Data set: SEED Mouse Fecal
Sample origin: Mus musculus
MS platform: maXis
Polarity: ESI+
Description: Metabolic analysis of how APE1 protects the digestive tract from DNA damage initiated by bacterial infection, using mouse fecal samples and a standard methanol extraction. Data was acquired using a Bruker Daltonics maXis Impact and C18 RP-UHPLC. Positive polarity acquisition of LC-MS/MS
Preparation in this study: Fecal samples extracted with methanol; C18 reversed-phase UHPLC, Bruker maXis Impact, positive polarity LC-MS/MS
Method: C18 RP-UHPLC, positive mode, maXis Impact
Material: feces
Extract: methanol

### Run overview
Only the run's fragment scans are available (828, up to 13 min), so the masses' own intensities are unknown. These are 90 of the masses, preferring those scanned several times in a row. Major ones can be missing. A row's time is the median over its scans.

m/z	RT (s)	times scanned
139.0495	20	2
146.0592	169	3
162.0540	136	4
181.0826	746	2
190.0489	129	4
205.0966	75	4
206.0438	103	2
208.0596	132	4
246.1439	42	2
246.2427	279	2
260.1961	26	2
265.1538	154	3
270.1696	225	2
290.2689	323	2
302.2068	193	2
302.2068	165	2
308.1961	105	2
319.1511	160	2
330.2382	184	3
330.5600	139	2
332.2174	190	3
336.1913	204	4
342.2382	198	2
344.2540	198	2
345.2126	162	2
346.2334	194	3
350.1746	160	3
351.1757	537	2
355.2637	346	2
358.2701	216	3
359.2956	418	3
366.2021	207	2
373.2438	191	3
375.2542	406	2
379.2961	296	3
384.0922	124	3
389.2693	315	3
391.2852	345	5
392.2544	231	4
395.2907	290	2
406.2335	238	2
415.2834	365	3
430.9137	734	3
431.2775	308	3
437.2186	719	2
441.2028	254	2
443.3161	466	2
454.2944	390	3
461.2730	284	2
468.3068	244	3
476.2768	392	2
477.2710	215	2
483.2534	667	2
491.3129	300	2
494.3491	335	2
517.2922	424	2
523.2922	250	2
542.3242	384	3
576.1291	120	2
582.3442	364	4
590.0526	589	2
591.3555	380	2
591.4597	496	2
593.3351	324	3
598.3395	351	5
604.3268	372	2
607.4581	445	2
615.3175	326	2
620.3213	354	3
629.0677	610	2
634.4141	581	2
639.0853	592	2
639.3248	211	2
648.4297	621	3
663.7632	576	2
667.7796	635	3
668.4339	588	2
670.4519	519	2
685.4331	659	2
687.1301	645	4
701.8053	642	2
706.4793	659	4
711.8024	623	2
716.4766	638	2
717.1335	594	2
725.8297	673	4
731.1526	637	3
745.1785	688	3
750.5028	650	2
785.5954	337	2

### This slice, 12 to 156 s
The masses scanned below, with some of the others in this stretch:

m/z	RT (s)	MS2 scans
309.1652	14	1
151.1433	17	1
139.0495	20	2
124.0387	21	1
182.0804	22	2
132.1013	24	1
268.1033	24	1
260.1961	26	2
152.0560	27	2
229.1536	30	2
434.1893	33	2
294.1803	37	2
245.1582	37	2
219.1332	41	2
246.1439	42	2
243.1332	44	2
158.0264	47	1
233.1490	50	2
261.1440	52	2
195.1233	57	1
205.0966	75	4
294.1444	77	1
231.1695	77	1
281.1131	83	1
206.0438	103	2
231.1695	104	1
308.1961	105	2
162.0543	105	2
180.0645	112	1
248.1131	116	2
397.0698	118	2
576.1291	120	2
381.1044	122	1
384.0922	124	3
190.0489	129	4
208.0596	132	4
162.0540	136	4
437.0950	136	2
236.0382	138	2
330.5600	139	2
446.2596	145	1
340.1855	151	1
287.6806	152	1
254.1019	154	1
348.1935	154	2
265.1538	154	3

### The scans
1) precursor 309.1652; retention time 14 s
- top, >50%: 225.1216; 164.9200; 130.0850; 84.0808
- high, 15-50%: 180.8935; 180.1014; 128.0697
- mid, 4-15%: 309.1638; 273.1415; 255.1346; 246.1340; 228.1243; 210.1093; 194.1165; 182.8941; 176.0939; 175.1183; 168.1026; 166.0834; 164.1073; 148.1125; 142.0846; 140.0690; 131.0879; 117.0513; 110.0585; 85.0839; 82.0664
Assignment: Ion C12H25N2O7+, likely [M+H]+ of C12H24N2O7; structure open.
Peak assignments:
  82.0664 C5H8N+
  84.0808 C5H10N+
  110.0585 C6H8NO+
  128.0697 C6H10NO2+
  130.0850 C6H12NO2+
  140.0690 C7H10NO2+
  142.0846 C7H12NO2+
  148.1125 C10H14N+
  164.1073 C10H14NO+
  168.1026 C9H14NO2+
  180.1014 C10H14NO2+
  194.1165 C11H16NO2+
  225.1216 C11H17N2O3+
  228.1243 C11H18NO4+
  246.1340 C11H20NO5+ (loss of CH5NO2)
  255.1346 C12H19N2O4+ (loss of 3 H2O)
  273.1415 C12H21N2O5+ (loss of 2 H2O)
  309.1638 precursor
Chance of each structure for C12H24N2O7 [M+H]+:
  fructosyl-lysine, NC(CCCCNCC(=O)C(O)C(O)C(O)CO)C(=O)O (0.45)
  NC(CCCCNC(C=O)C(O)C(O)C(O)CO)C(=O)O (0.04)
  none of these (0.51)

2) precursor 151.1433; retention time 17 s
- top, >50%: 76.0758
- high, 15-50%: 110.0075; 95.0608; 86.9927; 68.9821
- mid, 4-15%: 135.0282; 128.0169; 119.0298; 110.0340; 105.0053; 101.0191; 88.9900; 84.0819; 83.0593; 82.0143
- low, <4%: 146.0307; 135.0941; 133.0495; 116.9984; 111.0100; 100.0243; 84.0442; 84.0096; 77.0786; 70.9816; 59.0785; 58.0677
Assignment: Best ion formula, uncertain: C6H19N2O2+. Much of the strong signal is not assigned to this ion.

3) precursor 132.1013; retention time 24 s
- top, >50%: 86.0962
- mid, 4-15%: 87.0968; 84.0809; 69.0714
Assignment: Ion formula C6H14NO2+; adduct and structure open. Class: Carboxylic acids and derivatives. May be an in-source fragment.
Peak assignments:
  69.0714 C5H9+ (loss of CH5NO2)
  84.0809 C5H10N+ (loss of CH4O2)
  86.0962 C5H12N+ (loss of CH2O2)

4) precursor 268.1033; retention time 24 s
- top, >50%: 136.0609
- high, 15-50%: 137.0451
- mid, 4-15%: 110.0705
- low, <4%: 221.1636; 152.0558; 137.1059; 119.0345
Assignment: [M+H]+ of C10H13N5O4: Adenosine, Nc1ncnc2c1ncn2C1OC(CO)C(O)C1O. Class: Purine nucleosides.
Peak assignments:
  110.0705 C5H8N3+
  136.0609 C5H6N5+ protonated adenine
  137.0451 C5H5N4O+
Chance of each structure for C10H13N5O4 [M+H]+:
  Adenosine, Nc1ncnc2c1ncn2C1OC(CO)C(O)C1O (0.91)
  none of these (0.09)

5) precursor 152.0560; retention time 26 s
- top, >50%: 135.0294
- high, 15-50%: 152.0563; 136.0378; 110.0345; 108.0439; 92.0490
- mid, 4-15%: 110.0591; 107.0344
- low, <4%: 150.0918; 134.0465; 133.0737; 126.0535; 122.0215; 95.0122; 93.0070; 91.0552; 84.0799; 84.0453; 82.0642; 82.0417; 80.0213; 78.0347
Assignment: Ion formula C5H6N5O+; adduct and structure open.
Peak assignments:
  107.0344 C4H3N4+ (loss of CH3NO)
  110.0345 C4H4N3O+ (loss of CH2N2)
  135.0294 C5H3N4O+ (loss of NH3)
  152.0563 precursor

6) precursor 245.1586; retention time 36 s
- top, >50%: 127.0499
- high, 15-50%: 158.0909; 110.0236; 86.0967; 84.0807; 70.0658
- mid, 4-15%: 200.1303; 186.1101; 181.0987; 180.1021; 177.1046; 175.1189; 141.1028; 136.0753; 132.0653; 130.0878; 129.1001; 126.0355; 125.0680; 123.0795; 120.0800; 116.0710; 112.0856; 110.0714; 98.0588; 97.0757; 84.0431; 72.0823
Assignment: Best ion formula, uncertain: C10H21N4O3+. The call may need more than this one scan.
Peak assignments:
  70.0658 C4H8N+
  72.0823 C4H10N+
  84.0807 C5H10N+
  86.0967 C5H12N+
  97.0757 C5H9N2+
  98.0588 C5H8NO+
  110.0236 C5H4NO2+
  110.0714 C5H8N3+
  112.0856 C5H10N3+
  116.0710 C5H10NO2+
  120.0800 C8H10N+
  123.0795 C8H11O+
  127.0499 C5H7N2O2+
  130.0878 C6H12NO2+
  132.0653 C5H10NO3+
  136.0753 C8H10NO+
  141.1028 C7H13N2O+
  158.0909 C6H12N3O2+ (loss of C4H9NO)
  175.1189 C6H15N4O2+ (loss of C4H6O)
  181.0987 C9H13N2O2+

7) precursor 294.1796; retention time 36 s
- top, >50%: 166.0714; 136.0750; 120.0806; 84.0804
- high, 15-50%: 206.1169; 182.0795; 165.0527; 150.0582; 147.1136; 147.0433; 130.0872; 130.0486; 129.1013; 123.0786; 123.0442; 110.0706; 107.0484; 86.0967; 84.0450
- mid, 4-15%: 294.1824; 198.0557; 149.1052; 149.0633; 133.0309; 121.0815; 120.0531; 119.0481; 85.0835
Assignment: Ion C15H24N3O3+, likely [M+H]+ of C15H23N3O3; structure open.
Peak assignments:
  84.0450 C4H6NO+
  84.0804 C5H10N+
  86.0967 C5H12N+
  107.0484 C7H7O+
  110.0706 C5H8N3+
  119.0481 C8H7O+
  120.0806 C8H10N+
  123.0442 C7H7O2+
  129.1013 C6H13N2O+
  130.0486 C5H8NO3+
  130.0872 C6H12NO2+
  136.0750 C8H10NO+
  147.0433 C9H7O2+
  147.1136 C6H15N2O2+
  182.0795 C9H12NO3+
  206.1169 C12H16NO2+ (loss of C3H8N2O)
  294.1824 precursor
Chance of each structure for C15H23N3O3 [M+H]+:
  Lysylphenylalanine, NCCCCC(N)C(=O)NC(Cc1ccccc1)C(=O)O (0.24)
  phenylalanyllysine, NCCCCC(NC(=O)C(N)Cc1ccccc1)C(=O)O (0.19)
  none of these (0.57)

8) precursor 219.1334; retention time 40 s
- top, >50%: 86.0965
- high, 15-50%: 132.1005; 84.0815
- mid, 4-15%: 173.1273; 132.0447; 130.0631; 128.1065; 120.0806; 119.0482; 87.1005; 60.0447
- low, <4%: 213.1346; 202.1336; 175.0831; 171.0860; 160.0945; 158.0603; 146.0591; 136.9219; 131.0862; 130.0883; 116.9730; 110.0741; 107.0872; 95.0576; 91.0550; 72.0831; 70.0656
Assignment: Ion C9H19N2O4+, likely [M+H]+ of C9H18N2O4; structure open.
Peak assignments:
  60.0447 C2H6NO+
  84.0815 C5H10N+
  86.0965 C5H12N+
  119.0482 C8H7O+
  120.0806 C8H10N+
  128.1065 C7H14NO+ (loss of C2H5NO3)
  130.0631 C9H8N+
  132.1005 C6H14NO2+ (loss of C3H5NO2)
  173.1273 C8H17N2O2+ (loss of CH2O2)

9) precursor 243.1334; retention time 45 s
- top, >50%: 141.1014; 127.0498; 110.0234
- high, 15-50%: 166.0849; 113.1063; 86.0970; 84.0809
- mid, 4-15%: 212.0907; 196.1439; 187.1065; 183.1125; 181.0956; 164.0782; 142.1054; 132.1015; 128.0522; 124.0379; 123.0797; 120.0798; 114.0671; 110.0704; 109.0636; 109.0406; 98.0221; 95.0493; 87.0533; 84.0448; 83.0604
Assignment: Ion formula C11H19N2O4+; adduct and structure open. Class: Carboxylic acids and derivatives.
Peak assignments:
  83.0604 C4H7N2+
  84.0448 C4H6NO+
  84.0809 C5H10N+
  86.0970 C5H12N+
  95.0493 C6H7O+
  98.0221 C4H4NO2+
  109.0406 C5H5N2O+
  109.0636 C7H9O+
  110.0234 C5H4NO2+
  113.1063 C6H13N2+
  120.0798 C8H10N+
  123.0797 C8H11O+
  124.0379 C6H6NO2+
  127.0498 C5H7N2O2+
  132.1015 C6H14NO2+
  141.1014 C7H13N2O+
  166.0849 C9H12NO2+ (loss of C2H7NO2)
  181.0956 C9H13N2O2+ (loss of C2H6O2)
  183.1125 C9H15N2O2+ (loss of C2H4O2)
  187.1065 C8H15N2O3+ (loss of C3H4O)
  212.0907 C10H14NO4+ (loss of CH5N)

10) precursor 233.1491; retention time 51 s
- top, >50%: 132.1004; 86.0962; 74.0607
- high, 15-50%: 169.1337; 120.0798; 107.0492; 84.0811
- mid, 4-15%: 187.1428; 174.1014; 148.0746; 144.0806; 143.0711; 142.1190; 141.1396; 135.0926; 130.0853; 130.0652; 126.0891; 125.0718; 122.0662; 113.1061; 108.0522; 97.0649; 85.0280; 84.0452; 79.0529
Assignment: [M+H]+ of C10H20N2O4; a weak lead is Threonylleucine, CC(C)CC(NC(=O)C(N)C(C)O)C(=O)O or something close to it. Class: Carboxylic acids and derivatives.
Peak assignments:
  74.0607 C3H8NO+
  79.0529 C6H7+
  84.0452 C4H6NO+
  84.0811 C5H10N+
  85.0280 C4H5O2+
  86.0962 C5H12N+
  97.0649 C6H9O+
  107.0492 C7H7O+
  113.1061 C6H13N2+
  120.0798 C8H10N+
  125.0718 C6H9N2O+
  130.0652 C9H8N+
  130.0853 C6H12NO2+
  132.1004 C6H14NO2+
  135.0926 C8H11N2+
  141.1396 C8H17N2+ (loss of C2H4O4)
  143.0711 C7H11O3+ (loss of C3H10N2O)
  144.0806 C10H10N+
  148.0746 C9H10NO+
  169.1337 C9H17N2O+ (loss of CH2O2 + H2O)
  187.1428 C9H19N2O2+ (loss of CH2O2)
Chance of each structure for C10H20N2O4 [M+H]+:
  Threonylleucine, CC(C)CC(NC(=O)C(N)C(C)O)C(=O)O (0.49)
  Thr-Ile, CCC(C)C(NC(=O)C(N)C(C)O)C(=O)O (0.07)
  none of these (0.44)

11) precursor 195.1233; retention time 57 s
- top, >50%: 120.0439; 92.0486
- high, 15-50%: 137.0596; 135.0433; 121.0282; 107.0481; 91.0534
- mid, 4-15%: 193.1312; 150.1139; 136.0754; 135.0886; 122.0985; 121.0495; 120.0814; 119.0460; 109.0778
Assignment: Formula candidates: C9H15N4O+ 0.47. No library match.

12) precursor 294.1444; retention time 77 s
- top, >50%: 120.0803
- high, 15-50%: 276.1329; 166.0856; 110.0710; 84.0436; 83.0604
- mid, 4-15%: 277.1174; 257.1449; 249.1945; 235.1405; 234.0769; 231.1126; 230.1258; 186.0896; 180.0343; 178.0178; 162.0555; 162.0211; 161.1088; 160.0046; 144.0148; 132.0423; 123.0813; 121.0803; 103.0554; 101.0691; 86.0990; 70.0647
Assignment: Likely Gln-Phe, NC(=O)CCC(N)C(=O)NC(Cc1ccccc1)C(=O)O or a close isomer (C14H19N3O4, [M+H]+). Class: Carboxylic acids and derivatives.
Peak assignments:
  70.0647 C4H8N+
  83.0604 C4H7N2+
  84.0436 C4H6NO+
  101.0691 C4H9N2O+
  103.0554 C8H7+
  110.0710 C5H8N3+
  120.0803 C8H10N+
  123.0813 C8H11O+
  162.0555 C9H8NO2+
  166.0856 C9H12NO2+
  186.0896 C12H12NO+
  231.1126 C13H15N2O2+ (loss of CH5NO2)
  234.0769 C12H12NO4+ (loss of C2H8N2)
  276.1329 C14H18N3O3+ (loss of H2O)
  277.1174 C14H17N2O4+ (loss of NH3)

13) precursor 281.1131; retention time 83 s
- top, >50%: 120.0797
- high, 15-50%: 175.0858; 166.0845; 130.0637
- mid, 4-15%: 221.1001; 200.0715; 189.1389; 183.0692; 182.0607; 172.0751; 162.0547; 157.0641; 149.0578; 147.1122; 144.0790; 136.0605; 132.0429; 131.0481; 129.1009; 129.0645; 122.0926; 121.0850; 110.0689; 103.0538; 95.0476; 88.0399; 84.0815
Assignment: C13H16N2O5, [M+H]+: Asp-Phe or an isomer (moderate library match). NC(CC(=O)O)C(O)=NC(Cc1ccccc1)C(=O)O.
Peak assignments:
  88.0399 C3H6NO2+
  103.0538 C8H7+
  120.0797 C8H10N+
  130.0637 C9H8N+
  131.0481 C9H7O+
  144.0790 C10H10N+
  149.0578 C9H9O2+
  157.0641 C11H9O+
  166.0845 C9H12NO2+
  172.0751 C11H10NO+
  175.0858 C10H11N2O+
  182.0607 C12H8NO+
  200.0715 C12H10NO2+

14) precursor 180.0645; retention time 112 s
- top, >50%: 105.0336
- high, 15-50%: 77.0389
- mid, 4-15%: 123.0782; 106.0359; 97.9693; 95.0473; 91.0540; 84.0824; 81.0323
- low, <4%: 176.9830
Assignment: Ion formula C9H10NO3+; adduct and structure open. Class: Benzene and substituted derivatives.
Peak assignments:
  77.0389 C6H5+
  81.0323 C5H5O+ (loss of C4H5NO2)
  91.0540 C7H7+ (loss of C2H3NO3)
  95.0473 C6H7O+ (loss of C3H3NO2)
  105.0336 C7H5O+ (loss of C2H5NO2)

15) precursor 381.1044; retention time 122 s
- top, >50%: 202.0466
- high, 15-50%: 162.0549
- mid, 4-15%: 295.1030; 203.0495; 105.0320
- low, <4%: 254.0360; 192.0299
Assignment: Ion formula C18H18N2NaO6+; adduct and structure open. Class: Benzene and substituted derivatives.
Peak assignments:
  162.0549 C9H8NO2+
  202.0466 C9H9NNaO3+
  295.1030 C15H16N2NaO3+ (loss of C3H2O3)

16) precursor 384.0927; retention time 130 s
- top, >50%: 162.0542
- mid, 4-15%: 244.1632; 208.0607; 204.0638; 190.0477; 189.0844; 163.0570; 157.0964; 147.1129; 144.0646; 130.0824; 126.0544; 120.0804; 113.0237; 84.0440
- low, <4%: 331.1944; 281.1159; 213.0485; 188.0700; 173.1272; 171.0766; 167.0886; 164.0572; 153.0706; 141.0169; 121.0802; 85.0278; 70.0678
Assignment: Ion C16H18NO10+, likely [M+H]+ of C16H17NO10; structure open.
Peak assignments:
  84.0440 C4H6NO+
  113.0237 C5H5O3+
  120.0804 C8H10N+
  126.0544 C6H8NO2+
  144.0646 C6H10NO3+
  162.0542 C9H8NO2+
  190.0477 C10H8NO3+
  204.0638 C11H10NO3+
  208.0607 C10H10NO4+

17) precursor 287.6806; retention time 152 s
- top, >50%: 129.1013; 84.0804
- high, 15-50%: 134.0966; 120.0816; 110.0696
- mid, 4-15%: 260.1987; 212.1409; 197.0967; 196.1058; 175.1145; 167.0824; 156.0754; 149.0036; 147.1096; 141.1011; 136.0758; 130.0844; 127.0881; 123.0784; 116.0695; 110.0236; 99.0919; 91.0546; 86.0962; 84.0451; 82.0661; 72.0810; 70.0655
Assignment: Small ions: 86.0962 C5H12N+, 84.0804 C5H10N+, 84.0451 C4H6NO+, 82.0661 C5H8N+, 72.0810 C4H10N+, 70.0655 C4H8N+. Formula: undetermined. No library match.

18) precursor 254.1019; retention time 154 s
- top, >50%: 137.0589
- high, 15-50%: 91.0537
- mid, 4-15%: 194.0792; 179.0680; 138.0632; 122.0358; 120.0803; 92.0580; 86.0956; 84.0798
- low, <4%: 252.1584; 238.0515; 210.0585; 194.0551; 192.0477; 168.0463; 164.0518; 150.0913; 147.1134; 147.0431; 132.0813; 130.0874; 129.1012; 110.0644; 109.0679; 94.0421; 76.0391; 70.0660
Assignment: Ion C12H16NO5+, likely [M+H]+ of C12H15NO5; structure open.
Peak assignments:
  84.0798 C5H10N+
  86.0956 C5H12N+
  91.0537 C7H7+
  120.0803 C8H10N+
  137.0589 C8H9O2+
  179.0680 C10H11O3+ (loss of C2H5NO2)
  194.0792 C10H12NO3+ (loss of C2H4O2)

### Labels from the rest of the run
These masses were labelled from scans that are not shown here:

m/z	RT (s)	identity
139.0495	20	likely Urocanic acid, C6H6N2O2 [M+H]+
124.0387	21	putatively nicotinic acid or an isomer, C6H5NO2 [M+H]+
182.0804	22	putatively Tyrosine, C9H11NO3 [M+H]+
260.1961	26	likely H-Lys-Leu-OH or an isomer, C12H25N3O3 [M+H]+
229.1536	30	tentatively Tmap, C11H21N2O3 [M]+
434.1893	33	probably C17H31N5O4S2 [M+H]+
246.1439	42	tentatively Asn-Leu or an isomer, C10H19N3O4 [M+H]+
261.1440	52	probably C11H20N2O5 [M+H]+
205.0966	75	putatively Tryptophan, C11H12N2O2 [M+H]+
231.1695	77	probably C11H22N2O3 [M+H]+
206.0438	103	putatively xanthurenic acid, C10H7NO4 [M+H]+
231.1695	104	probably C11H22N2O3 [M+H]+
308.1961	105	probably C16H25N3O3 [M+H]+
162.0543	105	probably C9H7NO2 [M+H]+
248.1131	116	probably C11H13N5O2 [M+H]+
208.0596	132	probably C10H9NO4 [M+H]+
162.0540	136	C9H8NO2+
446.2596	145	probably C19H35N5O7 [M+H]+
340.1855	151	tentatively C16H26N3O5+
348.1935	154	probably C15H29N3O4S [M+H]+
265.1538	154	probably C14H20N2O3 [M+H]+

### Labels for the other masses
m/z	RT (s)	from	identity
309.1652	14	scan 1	probably C12H24N2O7 [M+H]+
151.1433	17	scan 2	tentatively C6H19N2O2+ (the spectrum may be mixed)
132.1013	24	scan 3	C6H14NO2+
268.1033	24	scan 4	Adenosine, C10H13N5O4 [M+H]+
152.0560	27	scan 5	C5H6N5O+
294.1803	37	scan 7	probably C15H23N3O3 [M+H]+
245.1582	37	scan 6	tentatively C10H21N4O3+
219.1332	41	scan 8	probably C9H18N2O4 [M+H]+
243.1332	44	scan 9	C11H19N2O4+
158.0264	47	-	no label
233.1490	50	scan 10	tentatively Threonylleucine or an isomer, C10H20N2O4 [M+H]+
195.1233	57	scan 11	no label
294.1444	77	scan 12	likely Gln-Phe or an isomer, C14H19N3O4 [M+H]+
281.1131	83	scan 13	tentatively Asp-Phe or an isomer, C13H16N2O5 [M+H]+
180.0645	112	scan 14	C9H10NO3+
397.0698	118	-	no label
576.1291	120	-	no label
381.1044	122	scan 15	C18H18N2NaO6+
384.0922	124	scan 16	probably C16H17NO10 [M+H]+
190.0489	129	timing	probably [M+H-H2O]+ of the molecule that gives 208.0596 (C10H9NO4)
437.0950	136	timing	probably [2M+Na]+ of the molecule that gives 208.0596 (C10H9NO4)
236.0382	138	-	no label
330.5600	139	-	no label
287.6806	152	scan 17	no label
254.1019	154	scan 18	probably C12H15NO5 [M+H]+

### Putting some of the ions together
- At 132 s, 3 masses probably come from one molecule, C10H9NO4: 208.0596 [M+H]+, 190.0489 [M+H-H2O]+ and 437.0950 [2M+Na]+.